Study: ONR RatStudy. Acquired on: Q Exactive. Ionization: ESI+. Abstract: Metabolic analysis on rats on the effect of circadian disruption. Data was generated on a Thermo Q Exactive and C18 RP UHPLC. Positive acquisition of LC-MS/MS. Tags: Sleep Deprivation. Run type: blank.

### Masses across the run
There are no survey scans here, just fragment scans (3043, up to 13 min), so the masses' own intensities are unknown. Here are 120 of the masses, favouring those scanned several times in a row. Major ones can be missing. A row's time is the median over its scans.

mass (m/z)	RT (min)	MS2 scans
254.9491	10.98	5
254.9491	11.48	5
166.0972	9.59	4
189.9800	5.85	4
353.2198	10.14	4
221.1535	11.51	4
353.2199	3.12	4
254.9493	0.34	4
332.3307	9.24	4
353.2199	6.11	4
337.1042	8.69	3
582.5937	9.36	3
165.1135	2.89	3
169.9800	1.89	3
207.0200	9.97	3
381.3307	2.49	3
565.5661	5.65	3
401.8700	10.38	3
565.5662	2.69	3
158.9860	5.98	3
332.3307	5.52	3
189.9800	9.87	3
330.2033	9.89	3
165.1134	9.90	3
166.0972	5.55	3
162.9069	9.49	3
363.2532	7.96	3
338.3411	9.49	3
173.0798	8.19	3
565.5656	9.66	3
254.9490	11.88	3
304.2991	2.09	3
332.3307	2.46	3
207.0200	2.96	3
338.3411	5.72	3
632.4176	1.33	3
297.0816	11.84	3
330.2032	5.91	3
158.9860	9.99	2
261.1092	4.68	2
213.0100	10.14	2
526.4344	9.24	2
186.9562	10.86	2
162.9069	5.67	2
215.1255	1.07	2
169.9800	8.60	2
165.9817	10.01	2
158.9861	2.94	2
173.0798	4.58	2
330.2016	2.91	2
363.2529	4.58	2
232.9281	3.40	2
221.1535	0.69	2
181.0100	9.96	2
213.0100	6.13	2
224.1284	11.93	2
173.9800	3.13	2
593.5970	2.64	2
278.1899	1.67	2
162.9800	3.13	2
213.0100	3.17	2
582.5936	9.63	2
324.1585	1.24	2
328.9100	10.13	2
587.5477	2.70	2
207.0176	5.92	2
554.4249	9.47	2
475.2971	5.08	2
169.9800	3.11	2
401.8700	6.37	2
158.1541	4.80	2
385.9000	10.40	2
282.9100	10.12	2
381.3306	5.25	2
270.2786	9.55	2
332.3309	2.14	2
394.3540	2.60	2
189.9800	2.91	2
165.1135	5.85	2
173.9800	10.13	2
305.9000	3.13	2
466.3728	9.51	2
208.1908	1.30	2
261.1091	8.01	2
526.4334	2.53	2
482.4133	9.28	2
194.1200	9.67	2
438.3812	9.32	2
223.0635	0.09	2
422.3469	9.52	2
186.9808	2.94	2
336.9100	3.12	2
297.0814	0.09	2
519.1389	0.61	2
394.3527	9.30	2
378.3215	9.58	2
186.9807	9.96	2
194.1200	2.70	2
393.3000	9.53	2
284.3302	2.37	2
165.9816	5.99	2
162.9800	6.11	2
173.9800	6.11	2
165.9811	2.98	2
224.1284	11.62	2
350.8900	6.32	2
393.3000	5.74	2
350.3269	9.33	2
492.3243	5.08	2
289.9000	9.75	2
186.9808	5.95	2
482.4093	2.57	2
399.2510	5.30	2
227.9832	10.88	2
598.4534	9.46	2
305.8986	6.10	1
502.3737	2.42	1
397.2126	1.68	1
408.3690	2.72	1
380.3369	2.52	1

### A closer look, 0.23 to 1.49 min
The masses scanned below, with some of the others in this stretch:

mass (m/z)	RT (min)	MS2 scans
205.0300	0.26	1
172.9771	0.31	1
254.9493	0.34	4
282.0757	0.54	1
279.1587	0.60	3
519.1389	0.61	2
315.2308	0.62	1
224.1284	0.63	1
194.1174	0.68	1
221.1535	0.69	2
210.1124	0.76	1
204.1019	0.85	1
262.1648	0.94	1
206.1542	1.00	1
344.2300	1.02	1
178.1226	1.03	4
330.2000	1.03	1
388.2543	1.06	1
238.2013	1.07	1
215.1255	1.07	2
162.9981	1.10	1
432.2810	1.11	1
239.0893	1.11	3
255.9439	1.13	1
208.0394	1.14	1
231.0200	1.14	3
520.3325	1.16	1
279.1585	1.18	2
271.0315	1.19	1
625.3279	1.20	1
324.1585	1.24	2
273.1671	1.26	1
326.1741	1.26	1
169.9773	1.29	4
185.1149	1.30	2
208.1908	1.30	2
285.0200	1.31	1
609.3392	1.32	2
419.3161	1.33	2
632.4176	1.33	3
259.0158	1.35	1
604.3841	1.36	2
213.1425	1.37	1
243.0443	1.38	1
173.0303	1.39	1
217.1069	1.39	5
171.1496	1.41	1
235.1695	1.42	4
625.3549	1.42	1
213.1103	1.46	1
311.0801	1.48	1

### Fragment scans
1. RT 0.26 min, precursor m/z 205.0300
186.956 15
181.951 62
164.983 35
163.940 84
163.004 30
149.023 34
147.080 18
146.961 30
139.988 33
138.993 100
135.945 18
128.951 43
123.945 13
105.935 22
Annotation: Unknown.

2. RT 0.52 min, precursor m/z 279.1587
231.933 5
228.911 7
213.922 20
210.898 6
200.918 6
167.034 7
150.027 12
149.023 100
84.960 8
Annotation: Ion C16H23O4+, likely [M+H]+ of C16H22O4; structure open.

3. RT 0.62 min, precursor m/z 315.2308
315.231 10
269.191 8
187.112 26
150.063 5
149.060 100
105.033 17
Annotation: Ion C21H31O2+, likely [M+H]+ of C21H30O2; structure open.
Possible structures for C21H30O2 [M+H]+ (probability): Cannabichromene, CCCCCc1cc(O)c2c(c1)OC(C)(CCC=C(C)C)C=C2 (0.36); something else (0.64)

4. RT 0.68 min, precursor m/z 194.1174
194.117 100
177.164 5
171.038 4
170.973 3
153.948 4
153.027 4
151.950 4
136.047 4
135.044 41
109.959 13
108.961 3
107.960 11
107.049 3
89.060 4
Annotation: Composition C11H16NO2+; not identified further.

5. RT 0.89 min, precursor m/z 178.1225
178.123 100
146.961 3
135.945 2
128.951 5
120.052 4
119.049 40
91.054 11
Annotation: Peaks explained: 119.049 C8H7O+, 91.054 C7H7+. Composition C11H16NO+; not identified further.

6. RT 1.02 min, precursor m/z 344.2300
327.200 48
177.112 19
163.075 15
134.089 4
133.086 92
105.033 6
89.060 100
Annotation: heptaethylene glycol, OCCOCCOCCOCCOCCOCCOCCO or a close isomer (C14H30O8, [M+NH4]+).
Possible structures for C14H30O8 [M+NH4]+ (probability): heptaethylene glycol, OCCOCCOCCOCCOCCOCCOCCO (0.47); something else (0.53)

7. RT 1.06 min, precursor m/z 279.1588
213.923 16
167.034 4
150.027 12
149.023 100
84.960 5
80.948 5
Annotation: Ion C16H23O4+, likely [M+H]+ of C16H22O4; structure open. A better scan would help confirm this.
Possible structures for C16H22O4 [M+H]+ (probability): Dibutyl phthalate, CCCCOC(=O)c1ccccc1C(=O)OCCCC (0.14); Diisobutyl phthalate, CC(C)COC(=O)c1ccccc1C(=O)OCC(C)C (0.07); Octyl hydrogen phthalate, CCCCCCCCOC(=O)c1ccccc1C(=O)O (0.06); di-sec-butyl phthalate, CCC(C)OC(=O)c1ccccc1C(=O)OC(C)CC (0.03); MEHP, CCCCC(CC)COC(=O)c1ccccc1C(=O)O (0.03); something else (0.67)

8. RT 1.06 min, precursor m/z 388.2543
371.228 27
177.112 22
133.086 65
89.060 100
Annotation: Likely Octaethylene glycol, OCCOCCOCCOCCOCCOCCOCCOCCO (C16H34O9, [M+NH4]+).
Possible structures for C16H34O9 [M+NH4]+ (probability): Octaethylene glycol, OCCOCCOCCOCCOCCOCCOCCOCCO (0.71); something else (0.29)

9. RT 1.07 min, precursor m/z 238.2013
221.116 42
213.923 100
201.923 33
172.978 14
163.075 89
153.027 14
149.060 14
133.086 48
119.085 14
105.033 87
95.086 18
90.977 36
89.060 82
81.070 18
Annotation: Ion formula probably C11H28NO4+. Some main peaks are unassigned, so the spectrum may be mixed.

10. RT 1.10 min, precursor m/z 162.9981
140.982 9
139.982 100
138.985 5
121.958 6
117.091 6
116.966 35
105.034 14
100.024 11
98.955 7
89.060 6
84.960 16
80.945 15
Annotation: Likely inorganic or metal-containing ion.

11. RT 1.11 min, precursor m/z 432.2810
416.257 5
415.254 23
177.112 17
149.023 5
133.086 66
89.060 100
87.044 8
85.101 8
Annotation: Assigned ions: 415.254 C18H39O10+, 177.112 C8H17O4+, 133.086 C6H13O3+, 89.060 C4H9O2+, 87.044 C4H7O2+, 85.101 C6H13+. Likely Nonaethylene glycol, OCCOCCOCCOCCOCCOCCOCCOCCOCCO (C18H38O10, [M+NH4]+).
Possible structures for C18H38O10 [M+NH4]+ (probability): Nonaethylene glycol, OCCOCCOCCOCCOCCOCCOCCOCCOCCO (0.87); something else (0.13)

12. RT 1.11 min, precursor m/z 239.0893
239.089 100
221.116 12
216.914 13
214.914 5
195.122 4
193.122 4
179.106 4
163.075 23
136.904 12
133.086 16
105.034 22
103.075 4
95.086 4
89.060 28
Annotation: Tentatively Lactone G (AA-DEG), O=C1CCCCC(=O)OCCOCCO1 (C10H16O5, [M+Na]+). This ion alone may not settle the call.

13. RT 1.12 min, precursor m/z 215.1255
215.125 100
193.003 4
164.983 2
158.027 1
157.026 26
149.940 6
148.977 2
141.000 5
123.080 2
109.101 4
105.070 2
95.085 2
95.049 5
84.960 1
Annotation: Fragments with one fitting formula: 109.101 C8H13+.

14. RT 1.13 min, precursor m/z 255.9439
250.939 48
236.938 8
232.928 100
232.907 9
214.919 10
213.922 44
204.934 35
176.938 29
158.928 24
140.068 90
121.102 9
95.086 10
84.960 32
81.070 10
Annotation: Likely inorganic or metal-containing ion.

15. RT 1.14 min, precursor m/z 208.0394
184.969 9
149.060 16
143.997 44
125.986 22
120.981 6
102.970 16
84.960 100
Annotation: Likely inorganic or metal-containing ion.

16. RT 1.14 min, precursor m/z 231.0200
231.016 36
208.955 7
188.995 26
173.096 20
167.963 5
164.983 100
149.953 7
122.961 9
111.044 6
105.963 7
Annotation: Likely inorganic or metal-containing ion.

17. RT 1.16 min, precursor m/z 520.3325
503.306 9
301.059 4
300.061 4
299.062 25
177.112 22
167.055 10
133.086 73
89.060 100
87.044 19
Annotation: C22H46O12, [M+NH4]+: undecaethylene glycol or an isomer (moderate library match). OCCOCCOCCOCCOCCOCCOCCOCCOCCOCCOCCO

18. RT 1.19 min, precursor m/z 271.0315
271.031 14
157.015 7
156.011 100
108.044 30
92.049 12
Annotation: Fragments: 156.011 C6H6NO2S+, 108.044 C6H6NO+, 92.049 C6H6N+. [M+H]+ of sulfamethizole (C9H10N4O2S2); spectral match. Cc1nnc(NS(=O)(=O)c2ccc(N)cc2)s1

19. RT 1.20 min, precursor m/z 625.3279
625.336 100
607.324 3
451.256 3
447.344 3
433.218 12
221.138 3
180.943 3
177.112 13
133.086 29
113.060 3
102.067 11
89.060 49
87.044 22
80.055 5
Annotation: Fragments with one fitting formula: 89.060 C4H9O2+, 87.044 C4H7O2+.

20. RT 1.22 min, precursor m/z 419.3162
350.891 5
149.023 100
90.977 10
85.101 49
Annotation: Tentatively Diisononyl phthalate, CC(C)CCCCCCOC(=O)c1ccccc1C(=O)OCCCCCCC(C)C or a related isomer (C26H42O4, [M+H]+).

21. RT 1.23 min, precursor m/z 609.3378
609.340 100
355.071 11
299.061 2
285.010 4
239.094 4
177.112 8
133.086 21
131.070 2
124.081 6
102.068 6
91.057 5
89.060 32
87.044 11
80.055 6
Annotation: [M+Na]+ of C34H50O8; probably Cc1cc(CCC(=O)OCCOCCOCCOC(=O)CCc2cc(C)c(O)c(C(C)(C)C)c2)cc(C(C)(C)C)c1O or a near isomer. This ion alone may not settle the call.

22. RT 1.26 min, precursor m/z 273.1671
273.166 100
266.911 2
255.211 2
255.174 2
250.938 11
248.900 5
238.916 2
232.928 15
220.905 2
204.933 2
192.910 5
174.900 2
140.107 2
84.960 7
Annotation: Likely inorganic or metal-containing ion.

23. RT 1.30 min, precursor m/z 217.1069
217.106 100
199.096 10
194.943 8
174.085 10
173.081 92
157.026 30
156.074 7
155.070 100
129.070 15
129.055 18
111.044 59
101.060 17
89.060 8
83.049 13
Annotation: Tentatively Lactone G (AA-DEG), O=C1CCCCC(=O)OCCOCCO1 or a related isomer (C10H16O5, [M+H]+).
Possible structures for C10H16O5 [M+H]+ (probability): Lactone G (AA-DEG), O=C1CCCCC(=O)OCCOCCO1 (0.30); something else (0.70)

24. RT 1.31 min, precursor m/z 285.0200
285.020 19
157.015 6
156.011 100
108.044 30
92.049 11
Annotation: [M+H]+ of Sulfachloropyridazine (C10H9ClN4O2S); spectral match. Nc1ccc(S(=O)(=O)Nc2ccc(Cl)nn2)cc1 Ambiguous: Sulfaclozine (Nc1ccc(S(=O)(=O)Nc2cncc(Cl)n2)cc1) fits too.

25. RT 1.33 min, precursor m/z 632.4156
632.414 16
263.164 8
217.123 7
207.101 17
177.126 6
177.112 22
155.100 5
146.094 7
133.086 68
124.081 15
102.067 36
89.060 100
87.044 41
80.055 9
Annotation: Formula candidates: C36H58NO8+ 0.26. Fragments with one fitting formula: 89.060 C4H9O2+, 87.044 C4H7O2+.

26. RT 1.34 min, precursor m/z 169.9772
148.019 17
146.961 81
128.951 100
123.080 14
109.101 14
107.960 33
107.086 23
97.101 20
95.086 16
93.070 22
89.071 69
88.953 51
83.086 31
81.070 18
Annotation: Likely metal adduct ion.

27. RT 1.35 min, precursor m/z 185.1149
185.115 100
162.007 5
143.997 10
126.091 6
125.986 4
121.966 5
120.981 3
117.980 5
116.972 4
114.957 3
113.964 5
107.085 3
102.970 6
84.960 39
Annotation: Likely inorganic or metal-containing ion. A better scan would help confirm this.

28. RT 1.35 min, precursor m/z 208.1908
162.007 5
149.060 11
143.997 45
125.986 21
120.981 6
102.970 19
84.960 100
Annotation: Ion formula probably C10H26NO3+. This spectrum alone may not be enough to confirm it. Some main peaks are unassigned, so the spectrum may be mixed.

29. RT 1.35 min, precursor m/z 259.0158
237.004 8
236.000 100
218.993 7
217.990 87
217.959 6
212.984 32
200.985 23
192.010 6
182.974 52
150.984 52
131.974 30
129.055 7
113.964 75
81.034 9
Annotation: Likely inorganic or metal-containing ion.

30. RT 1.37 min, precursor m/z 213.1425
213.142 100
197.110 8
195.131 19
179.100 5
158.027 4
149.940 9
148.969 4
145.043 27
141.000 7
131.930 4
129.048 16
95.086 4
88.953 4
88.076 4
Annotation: Precursor loses H2O to 195.131. Fragments with one fitting formula: 95.086 C7H11+.

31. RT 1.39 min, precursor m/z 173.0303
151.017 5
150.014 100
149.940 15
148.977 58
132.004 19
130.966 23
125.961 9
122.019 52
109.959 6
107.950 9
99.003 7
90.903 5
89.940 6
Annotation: Likely inorganic or metal-containing ion.

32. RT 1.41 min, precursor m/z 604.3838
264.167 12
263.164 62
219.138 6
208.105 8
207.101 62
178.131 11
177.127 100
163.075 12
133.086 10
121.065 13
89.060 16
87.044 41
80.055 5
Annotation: Fragments: 263.164 C16H23O3+, 207.101 C12H15O3+, 177.127 C12H17O+, 87.044 C4H7O2+. Cc1cc(CCC(=O)OCCOCCOCCOC(=O)CCc2cc(C)c(O)c(C(C)(C)C)c2)cc(C(C)(C)C)c1O or a close isomer (C34H50O8, [M+NH4]+). Class: Benzene and substituted derivatives.
Possible structures for C34H50O8 [M+NH4]+ (probability): Cc1cc(CCC(=O)OCCOCCOCCOC(=O)CCc2cc(C)c(O)c(C(C)(C)C)c2)cc(C(C)(C)C)c1O (0.42); something else (0.58)

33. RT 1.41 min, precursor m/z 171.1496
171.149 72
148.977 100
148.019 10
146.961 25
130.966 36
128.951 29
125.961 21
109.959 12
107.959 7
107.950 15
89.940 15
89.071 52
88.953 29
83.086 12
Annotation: Composition C9H19N2O+; not identified further. A better scan would help confirm this. Some main peaks are unassigned, so the spectrum may be mixed.

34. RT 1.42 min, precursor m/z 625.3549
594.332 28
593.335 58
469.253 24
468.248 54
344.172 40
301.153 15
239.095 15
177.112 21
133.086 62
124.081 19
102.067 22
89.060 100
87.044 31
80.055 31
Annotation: Fragments with one fitting formula: 89.060 C4H9O2+, 87.044 C4H7O2+.

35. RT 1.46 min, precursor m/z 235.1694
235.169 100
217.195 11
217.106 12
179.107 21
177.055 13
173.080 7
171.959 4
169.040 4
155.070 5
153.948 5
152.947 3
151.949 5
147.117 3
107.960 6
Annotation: Ion C15H23O2+, likely [M+H]+ of C15H22O2; structure open.

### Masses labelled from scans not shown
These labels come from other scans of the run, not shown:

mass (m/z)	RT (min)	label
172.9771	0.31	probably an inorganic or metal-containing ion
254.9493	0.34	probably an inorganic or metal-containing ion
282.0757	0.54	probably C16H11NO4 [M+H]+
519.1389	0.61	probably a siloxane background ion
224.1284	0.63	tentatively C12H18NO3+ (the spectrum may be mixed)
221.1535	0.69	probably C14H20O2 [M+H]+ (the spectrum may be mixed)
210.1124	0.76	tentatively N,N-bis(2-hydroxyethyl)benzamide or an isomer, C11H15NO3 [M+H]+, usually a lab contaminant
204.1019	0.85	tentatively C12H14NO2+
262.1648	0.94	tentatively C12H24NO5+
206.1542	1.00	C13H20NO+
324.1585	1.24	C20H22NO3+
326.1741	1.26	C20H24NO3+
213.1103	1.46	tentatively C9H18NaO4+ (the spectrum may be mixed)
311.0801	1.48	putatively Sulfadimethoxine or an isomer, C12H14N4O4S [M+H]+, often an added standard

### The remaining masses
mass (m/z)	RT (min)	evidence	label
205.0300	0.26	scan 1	unknown
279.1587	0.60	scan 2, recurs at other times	probably C16H22O4 [M+H]+ (perhaps background, or a peak's tail)
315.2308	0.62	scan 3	probably C21H30O2 [M+H]+
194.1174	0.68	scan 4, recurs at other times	C11H16NO2+ (perhaps background, or a peak's tail)
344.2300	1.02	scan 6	heptaethylene glycol or an isomer, C14H30O8 [M+NH4]+, usually a lab contaminant
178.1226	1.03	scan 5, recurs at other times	C11H16NO+ (perhaps background, or a peak's tail)
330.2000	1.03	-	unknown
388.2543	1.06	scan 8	likely Octaethylene glycol, C16H34O9 [M+NH4]+, usually a lab contaminant
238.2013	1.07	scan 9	tentatively C11H28NO4+ (the spectrum may be mixed)
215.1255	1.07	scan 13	unknown
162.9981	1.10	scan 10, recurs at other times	probably an inorganic or metal-containing ion (perhaps background, or a peak's tail)
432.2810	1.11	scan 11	likely Nonaethylene glycol, C18H38O10 [M+NH4]+, usually a lab contaminant
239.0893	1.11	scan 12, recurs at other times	tentatively Lactone G (AA-DEG), C10H16O5 [M+Na]+, usually a lab contaminant (perhaps background, or a peak's tail)
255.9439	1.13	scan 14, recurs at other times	probably an inorganic or metal-containing ion (perhaps background, or a peak's tail)
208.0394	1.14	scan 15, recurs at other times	probably an inorganic or metal-containing ion (perhaps background, or a peak's tail)
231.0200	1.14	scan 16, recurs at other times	probably an inorganic or metal-containing ion (perhaps background, or a peak's tail)
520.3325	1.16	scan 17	tentatively undecaethylene glycol or an isomer, C22H46O12 [M+NH4]+, usually a lab contaminant
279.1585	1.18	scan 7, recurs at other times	probably C16H22O4 [M+H]+ (perhaps background, or a peak's tail)
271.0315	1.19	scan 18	putatively sulfamethizole, C9H10N4O2S2 [M+H]+, often an added standard
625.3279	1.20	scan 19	unknown
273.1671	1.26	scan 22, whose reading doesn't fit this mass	unknown
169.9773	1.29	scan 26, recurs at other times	probably a metal adduct ion (perhaps background, or a peak's tail)
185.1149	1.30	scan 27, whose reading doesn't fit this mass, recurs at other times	unknown (perhaps background, or a peak's tail)
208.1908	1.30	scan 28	tentatively C10H26NO3+ (the spectrum may be mixed)
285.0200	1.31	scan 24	putatively Sulfachloropyridazine or an isomer, C10H9ClN4O2S [M+H]+, often an added standard
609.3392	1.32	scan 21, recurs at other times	likely Cc1cc(CCC(=O)OCCOCCOCCOC(=O)CCc2cc(C)c(O)c(C(C)(C)C)c2)cc(C(C)(C)C)c1O or an isomer, C34H50O8 [M+Na]+, usually a lab contaminant (perhaps background, or a peak's tail)
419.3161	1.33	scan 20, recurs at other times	tentatively Diisononyl phthalate or an isomer, C26H42O4 [M+H]+, usually a lab contaminant (perhaps background, or a peak's tail)
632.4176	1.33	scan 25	unknown
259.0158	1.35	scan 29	probably an inorganic or metal-containing ion
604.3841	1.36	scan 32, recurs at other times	Cc1cc(CCC(=O)OCCOCCOCCOC(=O)CCc2cc(C)c(O)c(C(C)(C)C)c2)cc(C(C)(C)C)c1O or an isomer, C34H50O8 [M+NH4]+, usually a lab contaminant (perhaps background, or a peak's tail)
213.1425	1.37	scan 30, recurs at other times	unknown (perhaps background, or a peak's tail)
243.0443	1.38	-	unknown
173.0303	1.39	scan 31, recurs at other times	probably an inorganic or metal-containing ion (perhaps background, or a peak's tail)
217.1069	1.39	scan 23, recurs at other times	tentatively Lactone G (AA-DEG) or an isomer, C10H16O5 [M+H]+, usually a lab contaminant (perhaps background, or a peak's tail)
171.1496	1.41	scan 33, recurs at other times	probably C9H19N2O+ (the spectrum may be mixed) (perhaps background, or a peak's tail)
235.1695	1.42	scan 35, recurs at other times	probably C15H22O2 [M+H]+ (perhaps background, or a peak's tail)
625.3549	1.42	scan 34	unknown